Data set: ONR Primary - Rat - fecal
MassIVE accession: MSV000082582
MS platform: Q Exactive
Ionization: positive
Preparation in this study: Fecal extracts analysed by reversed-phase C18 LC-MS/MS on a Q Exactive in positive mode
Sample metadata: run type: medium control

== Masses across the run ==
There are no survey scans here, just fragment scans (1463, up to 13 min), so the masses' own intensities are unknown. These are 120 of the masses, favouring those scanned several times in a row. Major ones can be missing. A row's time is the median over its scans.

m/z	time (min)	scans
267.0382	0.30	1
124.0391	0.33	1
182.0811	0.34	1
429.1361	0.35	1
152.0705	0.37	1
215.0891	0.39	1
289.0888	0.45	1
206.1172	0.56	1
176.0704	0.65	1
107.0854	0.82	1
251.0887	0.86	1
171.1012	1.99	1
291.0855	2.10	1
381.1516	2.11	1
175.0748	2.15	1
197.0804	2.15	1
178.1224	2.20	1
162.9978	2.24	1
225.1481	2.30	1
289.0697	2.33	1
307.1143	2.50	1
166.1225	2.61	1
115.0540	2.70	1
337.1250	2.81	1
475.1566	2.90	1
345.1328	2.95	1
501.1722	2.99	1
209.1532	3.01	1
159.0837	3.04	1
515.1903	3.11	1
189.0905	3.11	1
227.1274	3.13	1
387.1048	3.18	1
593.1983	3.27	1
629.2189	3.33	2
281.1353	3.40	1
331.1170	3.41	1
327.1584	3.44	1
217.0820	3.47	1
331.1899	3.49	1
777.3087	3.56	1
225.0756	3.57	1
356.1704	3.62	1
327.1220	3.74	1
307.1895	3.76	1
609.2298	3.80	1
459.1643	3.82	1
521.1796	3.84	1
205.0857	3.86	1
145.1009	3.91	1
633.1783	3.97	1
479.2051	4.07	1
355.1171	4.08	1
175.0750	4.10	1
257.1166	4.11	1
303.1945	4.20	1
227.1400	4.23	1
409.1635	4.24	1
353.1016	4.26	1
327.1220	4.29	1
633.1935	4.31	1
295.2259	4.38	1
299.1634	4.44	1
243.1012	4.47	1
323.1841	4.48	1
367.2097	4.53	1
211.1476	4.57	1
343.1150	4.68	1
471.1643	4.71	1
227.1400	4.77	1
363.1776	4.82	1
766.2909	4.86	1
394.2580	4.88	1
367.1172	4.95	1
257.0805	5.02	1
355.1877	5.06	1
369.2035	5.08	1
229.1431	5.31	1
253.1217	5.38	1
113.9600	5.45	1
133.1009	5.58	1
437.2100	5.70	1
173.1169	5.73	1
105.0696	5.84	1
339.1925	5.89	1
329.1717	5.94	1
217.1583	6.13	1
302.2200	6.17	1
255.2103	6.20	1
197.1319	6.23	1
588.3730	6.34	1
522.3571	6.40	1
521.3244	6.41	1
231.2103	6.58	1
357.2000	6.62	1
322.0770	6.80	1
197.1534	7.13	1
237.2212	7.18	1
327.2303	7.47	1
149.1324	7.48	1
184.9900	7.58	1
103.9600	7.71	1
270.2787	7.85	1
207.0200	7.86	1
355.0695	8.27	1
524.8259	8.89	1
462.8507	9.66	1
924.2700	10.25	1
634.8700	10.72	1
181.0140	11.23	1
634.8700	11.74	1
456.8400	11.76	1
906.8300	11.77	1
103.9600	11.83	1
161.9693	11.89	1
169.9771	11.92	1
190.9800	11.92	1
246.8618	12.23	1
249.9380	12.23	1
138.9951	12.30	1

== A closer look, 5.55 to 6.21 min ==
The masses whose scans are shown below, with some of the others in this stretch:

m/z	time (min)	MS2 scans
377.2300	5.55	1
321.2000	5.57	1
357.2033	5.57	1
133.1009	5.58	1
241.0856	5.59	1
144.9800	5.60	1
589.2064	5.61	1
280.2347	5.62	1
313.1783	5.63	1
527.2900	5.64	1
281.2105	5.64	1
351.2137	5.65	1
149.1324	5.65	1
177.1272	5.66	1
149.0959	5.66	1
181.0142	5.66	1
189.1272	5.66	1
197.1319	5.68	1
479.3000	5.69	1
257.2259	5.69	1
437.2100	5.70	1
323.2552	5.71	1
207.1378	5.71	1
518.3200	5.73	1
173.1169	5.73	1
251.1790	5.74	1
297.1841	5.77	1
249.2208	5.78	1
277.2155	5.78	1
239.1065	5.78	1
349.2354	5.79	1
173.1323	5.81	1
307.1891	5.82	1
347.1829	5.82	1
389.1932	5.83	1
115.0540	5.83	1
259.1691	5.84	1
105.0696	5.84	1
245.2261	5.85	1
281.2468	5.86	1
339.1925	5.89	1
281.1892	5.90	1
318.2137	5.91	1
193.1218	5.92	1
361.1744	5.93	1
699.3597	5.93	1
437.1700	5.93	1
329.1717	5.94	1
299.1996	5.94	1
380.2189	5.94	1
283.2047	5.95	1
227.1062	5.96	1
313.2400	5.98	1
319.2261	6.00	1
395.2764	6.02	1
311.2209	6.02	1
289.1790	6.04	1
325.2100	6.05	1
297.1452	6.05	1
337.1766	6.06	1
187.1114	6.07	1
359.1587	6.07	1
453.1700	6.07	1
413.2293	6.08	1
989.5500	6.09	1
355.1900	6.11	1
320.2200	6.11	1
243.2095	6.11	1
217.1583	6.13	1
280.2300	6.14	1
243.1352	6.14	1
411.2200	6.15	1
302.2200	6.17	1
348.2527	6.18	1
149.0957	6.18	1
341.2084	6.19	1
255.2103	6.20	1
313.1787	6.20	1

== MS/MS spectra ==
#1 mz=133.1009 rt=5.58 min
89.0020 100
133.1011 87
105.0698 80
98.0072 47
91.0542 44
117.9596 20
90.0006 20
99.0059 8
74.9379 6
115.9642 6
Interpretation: The ion is C10H13+.

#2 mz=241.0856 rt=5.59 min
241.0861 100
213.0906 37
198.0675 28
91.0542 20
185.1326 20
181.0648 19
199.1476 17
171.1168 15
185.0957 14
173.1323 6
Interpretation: The ion is C15H13O3+.
Annotated peaks: 241.0861 precursor; 213.0906 C14H13O2+ (CO lost); 198.0675 C13H10O2+•; 185.0957 C13H13O+ (C2O2 lost); 181.0648 C13H9O+ (C2H4O2 lost); 91.0542 C7H7+
Candidates for C15H12O3 [M+H]+, with the chance of each: Mansonone F, CC1=COC2=C(C)C(=O)C(=O)c3c(C)ccc1c32: 0.11; 4-methoxy-6-phenyl-3H-1-benzofuran-2-one, COc1cc(-c2ccccc2)cc2c1CC(=O)O2: 0.05; something else: 0.84

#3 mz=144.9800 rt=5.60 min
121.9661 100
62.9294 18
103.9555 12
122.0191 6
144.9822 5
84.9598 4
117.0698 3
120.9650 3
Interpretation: Reads as inorganic or metal-containing ion.

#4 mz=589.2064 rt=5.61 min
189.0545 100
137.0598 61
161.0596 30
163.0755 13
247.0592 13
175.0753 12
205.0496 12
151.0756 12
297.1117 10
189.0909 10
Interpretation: Low-mass fragments fit 151.0756 C9H11O2+, 137.0598 C8H9O2+.

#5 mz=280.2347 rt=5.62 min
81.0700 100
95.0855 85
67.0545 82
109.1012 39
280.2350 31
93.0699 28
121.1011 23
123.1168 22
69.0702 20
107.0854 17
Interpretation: The ion is C18H31O2+. What was isolated is the M+1 isotope of that ion.

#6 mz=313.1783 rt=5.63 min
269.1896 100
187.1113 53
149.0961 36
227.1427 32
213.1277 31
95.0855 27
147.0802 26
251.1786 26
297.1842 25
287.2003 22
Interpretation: Tentative composition C20H25O3+. This scan alone may not settle the call.
Annotated peaks: 269.1896 C19H25O+ (CO2 lost); 251.1786 C19H23+ (CH2O3 lost); 227.1427 C16H19O+ (C4H6O2 lost); 213.1277 C15H17O+; 187.1113 C13H15O+; 149.0961 C10H13O+; 147.0802 C10H11O+; 95.0855 C7H11+

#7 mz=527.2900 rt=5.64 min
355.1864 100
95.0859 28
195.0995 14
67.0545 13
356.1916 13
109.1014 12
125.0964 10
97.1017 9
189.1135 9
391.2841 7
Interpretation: Low-mass fragments fit 125.0964 C8H13O+, 109.1014 C8H13+, 97.1017 C7H13+, 95.0859 C7H11+, 67.0545 C5H7+.

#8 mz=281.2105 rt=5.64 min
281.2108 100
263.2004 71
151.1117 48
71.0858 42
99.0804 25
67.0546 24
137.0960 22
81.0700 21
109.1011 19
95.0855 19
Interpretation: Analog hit: FA 18:3;O | [M+H]+ | delta -14.0157 | -CH2. Likely C17H28O3, observed as [M+H]+. Likely change: one CH2 fewer (demethylated form or lower homolog). Treat the relationship as a lead only.
Annotated peaks: 281.2108 precursor; 263.2004 C17H27O2+ (H2O lost); 151.1117 C10H15O+; 137.0960 C9H13O+; 109.1011 C8H13+; 99.0804 C6H11O+; 95.0855 C7H11+; 81.0700 C6H9+; 71.0858 C5H11+; 67.0546 C5H7+

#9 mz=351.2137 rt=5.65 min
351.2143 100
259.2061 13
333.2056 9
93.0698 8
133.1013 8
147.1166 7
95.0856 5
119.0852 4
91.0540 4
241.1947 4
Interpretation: Tentative composition C18H32NaO5+. Another ion of the same compound would help confirm this.
Annotated peaks: 351.2143 precursor; 259.2061 C18H27O+; 147.1166 C11H15+; 133.1013 C10H13+; 119.0852 C9H11+; 95.0856 C7H11+; 93.0698 C7H9+; 91.0540 C7H7+

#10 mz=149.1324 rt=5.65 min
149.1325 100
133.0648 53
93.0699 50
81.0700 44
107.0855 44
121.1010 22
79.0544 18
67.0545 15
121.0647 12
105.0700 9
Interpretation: The ion is C11H17+.
Annotated peaks: 149.1325 precursor; 121.1010 C9H13+ (C2H4 lost); 107.0855 C8H11+ (C3H6 lost); 105.0700 C8H9+ (C3H8 lost); 93.0699 C7H9+ (C4H8 lost); 81.0700 C6H9+ (C5H8 lost); 79.0544 C6H7+ (C5H10 lost); 67.0545 C5H7+ (C6H10 lost)

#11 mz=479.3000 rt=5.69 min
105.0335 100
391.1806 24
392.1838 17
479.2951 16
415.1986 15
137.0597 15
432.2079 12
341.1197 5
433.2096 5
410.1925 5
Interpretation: Candidate ion formulas, none certain: C27H43O7+, score 0.29. Low-mass fragments fit 137.0597 C8H9O2+.

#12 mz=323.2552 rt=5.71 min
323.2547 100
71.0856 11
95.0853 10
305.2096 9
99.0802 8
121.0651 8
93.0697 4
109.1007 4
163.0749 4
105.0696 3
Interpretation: Tentative composition C18H36NaO3+. Another ion of the same compound would help confirm this.
Annotated peaks: 323.2547 precursor; 109.1007 C8H13+; 105.0696 C8H9+; 99.0802 C6H11O+; 95.0853 C7H11+; 93.0697 C7H9+; 71.0856 C5H11+

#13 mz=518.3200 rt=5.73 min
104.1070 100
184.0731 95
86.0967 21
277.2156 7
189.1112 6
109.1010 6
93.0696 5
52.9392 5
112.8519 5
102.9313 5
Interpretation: Tentative composition C24H50NNaO7P+. This spectrum alone may not be enough to confirm it.
Annotated peaks: 277.2156 C18H29O2+; 189.1112 C9H17O4+; 109.1010 C8H13+; 104.1070 C5H14NO+; 93.0696 C7H9+; 86.0967 C5H12N+

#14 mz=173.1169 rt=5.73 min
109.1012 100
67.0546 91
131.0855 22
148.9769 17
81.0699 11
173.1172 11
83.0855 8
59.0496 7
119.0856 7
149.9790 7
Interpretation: The ion is C9H17O3+.
Annotated peaks: 173.1172 precursor; 119.0856 C9H11+ (3 H2O lost); 109.1012 C8H13+ (CH2O2 + H2O lost); 83.0855 C6H11+ (C3H6O3 lost); 81.0699 C6H9+ (C3H8O3 lost); 67.0546 C5H7+; 59.0496 C3H7O+

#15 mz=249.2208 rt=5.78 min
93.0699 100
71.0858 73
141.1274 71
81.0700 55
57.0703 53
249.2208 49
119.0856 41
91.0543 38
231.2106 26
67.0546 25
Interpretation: The ion is C17H29O+.
Annotated peaks: 249.2208 precursor; 231.2106 C17H27+ (H2O lost); 141.1274 C9H17O+; 119.0856 C9H11+; 93.0699 C7H9+; 91.0543 C7H7+; 81.0700 C6H9+; 71.0858 C5H11+; 67.0546 C5H7+; 57.0703 C4H9+

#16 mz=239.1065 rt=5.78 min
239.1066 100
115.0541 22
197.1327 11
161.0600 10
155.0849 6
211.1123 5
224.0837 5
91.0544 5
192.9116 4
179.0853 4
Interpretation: Tentative composition C16H15O2+.
Annotated peaks: 239.1066 precursor; 224.0837 C15H12O2+•; 211.1123 C15H15O+ (CO lost); 179.0853 C14H11+ (C2H4O2 lost); 161.0600 C10H9O2+ (C6H6 lost); 155.0849 C12H11+ (C4H4O2 lost); 115.0541 C9H7+; 91.0544 C7H7+

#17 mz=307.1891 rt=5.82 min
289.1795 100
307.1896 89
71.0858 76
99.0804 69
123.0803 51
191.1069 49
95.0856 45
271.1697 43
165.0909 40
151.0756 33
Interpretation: The ion is C18H27O4+.
Annotated peaks: 307.1896 precursor; 289.1795 C18H25O3+ (H2O lost); 271.1697 C18H23O2+ (2 H2O lost); 191.1069 C12H15O2+; 165.0909 C10H13O2+; 151.0756 C9H11O2+; 123.0803 C8H11O+; 99.0804 C6H11O+; 95.0856 C7H11+; 71.0858 C5H11+

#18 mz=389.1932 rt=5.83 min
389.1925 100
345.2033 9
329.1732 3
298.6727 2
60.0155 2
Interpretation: The ion is C20H30NaO6+.
Annotated peaks: 389.1925 precursor; 345.2033 C19H30NaO4+ (CO2 lost); 329.1732 C18H26NaO4+ (C2H4O2 lost)

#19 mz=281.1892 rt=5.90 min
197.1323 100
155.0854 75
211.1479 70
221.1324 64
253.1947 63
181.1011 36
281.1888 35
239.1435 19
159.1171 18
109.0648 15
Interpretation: The ion is C20H25O+. Likely class: Prenol lipids.
Annotated peaks: 281.1888 precursor; 253.1947 C19H25+ (CO lost); 239.1435 C17H19O+ (C3H6 lost); 221.1324 C17H17+ (C3H8O lost); 211.1479 C16H19+ (C4H6O lost); 197.1323 C15H17+ (C5H8O lost); 181.1011 C14H13+; 159.1171 C12H15+; 155.0854 C12H11+; 109.0648 C7H9O+

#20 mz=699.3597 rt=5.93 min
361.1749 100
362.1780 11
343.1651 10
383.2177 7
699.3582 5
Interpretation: Candidate ion formulas, none certain: C39H52N2NaO8+, score 0.15.

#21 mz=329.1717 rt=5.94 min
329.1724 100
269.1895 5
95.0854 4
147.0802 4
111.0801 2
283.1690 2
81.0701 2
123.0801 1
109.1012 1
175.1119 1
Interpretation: The ion is C18H26NaO4+. Another ion of the same compound would help confirm this.
Annotated peaks: 329.1724 precursor; 175.1119 C12H15O+; 147.0802 C10H11O+; 123.0801 C8H11O+; 111.0801 C7H11O+; 109.1012 C8H13+; 95.0854 C7H11+; 81.0701 C6H9+

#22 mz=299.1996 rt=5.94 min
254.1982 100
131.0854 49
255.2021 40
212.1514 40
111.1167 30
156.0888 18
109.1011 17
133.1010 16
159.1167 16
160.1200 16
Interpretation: The ion is C20H27O2+. Some main peaks are unassigned, so the spectrum may be mixed.

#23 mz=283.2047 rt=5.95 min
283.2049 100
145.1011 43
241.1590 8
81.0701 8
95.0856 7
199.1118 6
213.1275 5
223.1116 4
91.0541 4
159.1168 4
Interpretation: The ion is C20H27O+.
Annotated peaks: 283.2049 precursor; 241.1590 C17H21O+ (C3H6 lost); 213.1275 C15H17O+ (C5H10 lost); 199.1118 C14H15O+ (C6H12 lost); 159.1168 C12H15+; 145.1011 C11H13+; 95.0856 C7H11+; 91.0541 C7H7+; 81.0701 C6H9+
Candidates for C20H28O2 [M+H-H2O]+, with the chance of each: CC(C)(O)c1ccc2c(c1)CCC1C(C)(C=O)CCCC21C: 0.13; dehydroabietic acid, CC(C)c1ccc2c(c1)CCC1C(C)(C(=O)O)CCCC21C: 0.07; CC(C)(O)c1ccc2c(c1)CCC1C(C)(C)C(=O)CCC21C: 0.03; something else: 0.77

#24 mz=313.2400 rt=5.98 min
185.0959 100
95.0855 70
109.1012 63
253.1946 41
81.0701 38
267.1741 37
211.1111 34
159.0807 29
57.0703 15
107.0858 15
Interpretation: Low-mass fragments fit 109.1012 C8H13+, 107.0858 C8H11+, 95.0855 C7H11+, 81.0701 C6H9+, 57.0703 C4H9+.

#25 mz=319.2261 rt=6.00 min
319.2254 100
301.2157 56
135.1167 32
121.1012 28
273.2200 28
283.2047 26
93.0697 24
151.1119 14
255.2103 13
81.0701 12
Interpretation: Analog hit: 12,15-dihydroxy-7-methyl-8-oxabicyclo[11.3.0]hexadeca-2,10-dien-9-one | CC1CCCC=CC2CC(O)CC2C(O)C=CC(=O)O1 | [M+H-H2O]+ | delta +56.0626 | +C4H8. Ion formula C20H31O3+. Treat the relationship as a lead only.
Annotated peaks: 319.2254 precursor; 301.2157 C20H29O2+ (H2O lost); 283.2047 C20H27O+ (2 H2O lost); 255.2103 C19H27+ (CH2O2 + H2O lost); 151.1119 C10H15O+; 135.1167 C10H15+; 121.1012 C9H13+; 93.0697 C7H9+; 81.0701 C6H9+

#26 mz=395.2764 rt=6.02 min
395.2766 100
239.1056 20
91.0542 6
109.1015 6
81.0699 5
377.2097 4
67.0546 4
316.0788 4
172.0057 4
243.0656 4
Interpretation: Low-mass fragments fit 109.1015 C8H13+, 91.0542 C7H7+, 81.0699 C6H9+, 67.0546 C5H7+. Often a marker: 91.0542 (benzyl or tropylium); isomers are possible.

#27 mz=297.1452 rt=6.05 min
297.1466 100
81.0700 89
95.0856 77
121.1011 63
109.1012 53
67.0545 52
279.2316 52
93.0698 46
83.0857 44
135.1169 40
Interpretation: The ion is C17H22NaO3+. Another ion of the same compound would help confirm this.
Annotated peaks: 297.1466 precursor; 135.1169 C10H15+; 121.1011 C9H13+; 109.1012 C8H13+; 95.0856 C7H11+; 93.0698 C7H9+; 83.0857 C6H11+; 81.0700 C6H9+; 67.0545 C5H7+

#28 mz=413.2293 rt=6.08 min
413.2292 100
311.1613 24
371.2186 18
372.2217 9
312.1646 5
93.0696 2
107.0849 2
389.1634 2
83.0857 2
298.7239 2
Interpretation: [M+Na]+ of C23H34O5; a weak lead is Mevastatin, CCC(C)C(=O)OC1CCC=C2C=CC(C)C(CCC3CC(O)CC(=O)O3)C21 or something close to it.
Annotated peaks: 413.2292 precursor; 371.2186 C21H32NaO4+ (C2H2O lost); 311.1613 C18H24NaO3+; 107.0849 C8H11+; 93.0696 C7H9+; 83.0857 C6H11+
Candidates for C23H34O5 [M+Na]+, with the chance of each: Mevastatin, CCC(C)C(=O)OC1CCC=C2C=CC(C)C(CCC3CC(O)CC(=O)O3)C21: 0.39; CCC(C)C(=O)OC1CCC=C2C=CC(C)C(CCC3CC(=O)CC(O)O3)C21: 0.04; something else: 0.57

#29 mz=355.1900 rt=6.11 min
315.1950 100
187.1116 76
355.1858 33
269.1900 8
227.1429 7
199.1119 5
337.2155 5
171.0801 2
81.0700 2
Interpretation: Tentative composition C22H27O4+.
Annotated peaks: 269.1900 C19H25O+ (C3H2O3 lost); 227.1429 C16H19O+; 199.1119 C14H15O+; 187.1116 C13H15O+

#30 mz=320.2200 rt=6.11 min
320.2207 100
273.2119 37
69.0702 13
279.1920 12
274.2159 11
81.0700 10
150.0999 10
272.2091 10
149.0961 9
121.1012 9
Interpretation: Low-mass fragments fit 121.1012 C9H13+, 81.0700 C6H9+, 69.0702 C5H9+.

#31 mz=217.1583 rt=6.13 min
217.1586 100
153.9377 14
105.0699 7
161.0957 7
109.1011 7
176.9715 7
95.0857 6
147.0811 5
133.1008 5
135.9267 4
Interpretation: The ion is C15H21O+.
Annotated peaks: 217.1586 precursor; 161.0957 C11H13O+ (C4H8 lost); 147.0811 C10H11O+ (C5H10 lost); 133.1008 C10H13+ (C5H8O lost); 109.1011 C8H13+; 105.0699 C8H9+; 95.0857 C7H11+

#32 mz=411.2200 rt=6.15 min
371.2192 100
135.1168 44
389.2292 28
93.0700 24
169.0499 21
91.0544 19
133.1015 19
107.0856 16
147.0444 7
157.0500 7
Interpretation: Low-mass fragments fit 169.0499 C8H9O4+, 135.1168 C10H15+, 133.1015 C10H13+, 107.0856 C8H11+, 93.0700 C7H9+, 91.0544 C7H7+. Often a marker: 91.0544 (benzyl or tropylium); isomers are possible.

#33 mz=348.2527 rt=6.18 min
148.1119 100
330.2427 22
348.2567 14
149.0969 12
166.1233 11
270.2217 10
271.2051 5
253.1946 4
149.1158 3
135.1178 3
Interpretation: The ion is C21H34NO3+.
Annotated peaks: 348.2567 precursor; 330.2427 C21H32NO2+ (H2O lost); 271.2051 C19H27O+ (C2H7NO2 lost); 270.2217 C19H28N+ (C2H6O3 lost); 166.1233 C10H16NO+; 149.0969 C10H13O+; 148.1119 C10H14N+

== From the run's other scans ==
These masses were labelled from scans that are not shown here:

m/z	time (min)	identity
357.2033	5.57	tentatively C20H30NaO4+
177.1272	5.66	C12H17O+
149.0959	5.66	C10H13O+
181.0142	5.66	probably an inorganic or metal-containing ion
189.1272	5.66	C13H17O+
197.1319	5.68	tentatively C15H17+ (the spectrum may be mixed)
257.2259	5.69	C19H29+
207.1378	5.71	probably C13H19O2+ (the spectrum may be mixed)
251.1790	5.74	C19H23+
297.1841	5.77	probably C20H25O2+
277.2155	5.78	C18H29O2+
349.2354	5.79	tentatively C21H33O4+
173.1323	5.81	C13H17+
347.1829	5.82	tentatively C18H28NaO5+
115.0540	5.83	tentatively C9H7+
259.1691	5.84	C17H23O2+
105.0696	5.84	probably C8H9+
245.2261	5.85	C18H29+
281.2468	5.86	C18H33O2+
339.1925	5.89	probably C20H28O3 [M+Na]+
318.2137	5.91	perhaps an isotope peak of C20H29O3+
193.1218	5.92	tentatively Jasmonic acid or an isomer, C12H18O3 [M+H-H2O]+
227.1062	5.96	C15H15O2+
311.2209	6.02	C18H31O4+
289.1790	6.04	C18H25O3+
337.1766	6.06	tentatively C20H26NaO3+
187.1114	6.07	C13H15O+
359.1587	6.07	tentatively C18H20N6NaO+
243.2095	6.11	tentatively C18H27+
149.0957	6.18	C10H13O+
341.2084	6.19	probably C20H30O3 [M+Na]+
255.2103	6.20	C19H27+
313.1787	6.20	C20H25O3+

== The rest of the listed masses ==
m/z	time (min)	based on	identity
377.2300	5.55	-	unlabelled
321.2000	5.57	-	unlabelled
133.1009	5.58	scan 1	probably C10H13+
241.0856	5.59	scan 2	C15H13O3+
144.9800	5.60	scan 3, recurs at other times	probably an inorganic or metal-containing ion (perhaps background, or a peak's tail)
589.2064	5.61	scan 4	unlabelled
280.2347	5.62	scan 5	perhaps an isotope peak of C18H31O2+
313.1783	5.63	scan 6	tentatively C20H25O3+
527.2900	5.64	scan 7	unlabelled
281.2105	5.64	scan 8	probably C17H28O3 [M+H]+
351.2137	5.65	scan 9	tentatively C18H32NaO5+
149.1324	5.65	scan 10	C11H17+
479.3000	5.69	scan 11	unlabelled
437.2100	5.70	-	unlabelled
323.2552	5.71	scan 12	tentatively C18H36NaO3+
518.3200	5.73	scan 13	tentatively C24H50NNaO7P+
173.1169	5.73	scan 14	C9H17O3+
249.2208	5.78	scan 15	C17H29O+
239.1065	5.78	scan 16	tentatively C16H15O2+
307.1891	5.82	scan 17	C18H27O4+
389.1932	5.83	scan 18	C20H30NaO6+
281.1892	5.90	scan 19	C20H25O+
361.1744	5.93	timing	probably [M+2Na-H]+ of the molecule that gives 339.1925 (C20H28O3)
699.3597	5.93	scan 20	unlabelled
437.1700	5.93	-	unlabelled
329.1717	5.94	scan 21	probably C18H26NaO4+
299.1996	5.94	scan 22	probably C20H27O2+ (the spectrum may be mixed)
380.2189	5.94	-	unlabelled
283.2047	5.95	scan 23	C20H27O+
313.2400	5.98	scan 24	unlabelled
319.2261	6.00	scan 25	C20H31O3+
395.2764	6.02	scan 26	unlabelled
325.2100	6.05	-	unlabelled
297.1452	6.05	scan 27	probably C17H22NaO3+
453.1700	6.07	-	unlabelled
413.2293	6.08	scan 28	tentatively Mevastatin or an isomer, C23H34O5 [M+Na]+
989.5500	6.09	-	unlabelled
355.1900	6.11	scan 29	tentatively C22H27O4+
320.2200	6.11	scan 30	unlabelled
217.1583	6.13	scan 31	C15H21O+
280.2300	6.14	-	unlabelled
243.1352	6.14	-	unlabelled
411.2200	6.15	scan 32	unlabelled
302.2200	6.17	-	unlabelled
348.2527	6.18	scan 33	C21H34NO3+

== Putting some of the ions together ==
- At 5.89 min, 2 masses probably come from one molecule, C20H28O3: 339.1925 [M+Na]+ and 361.1744 [M+2Na-H]+.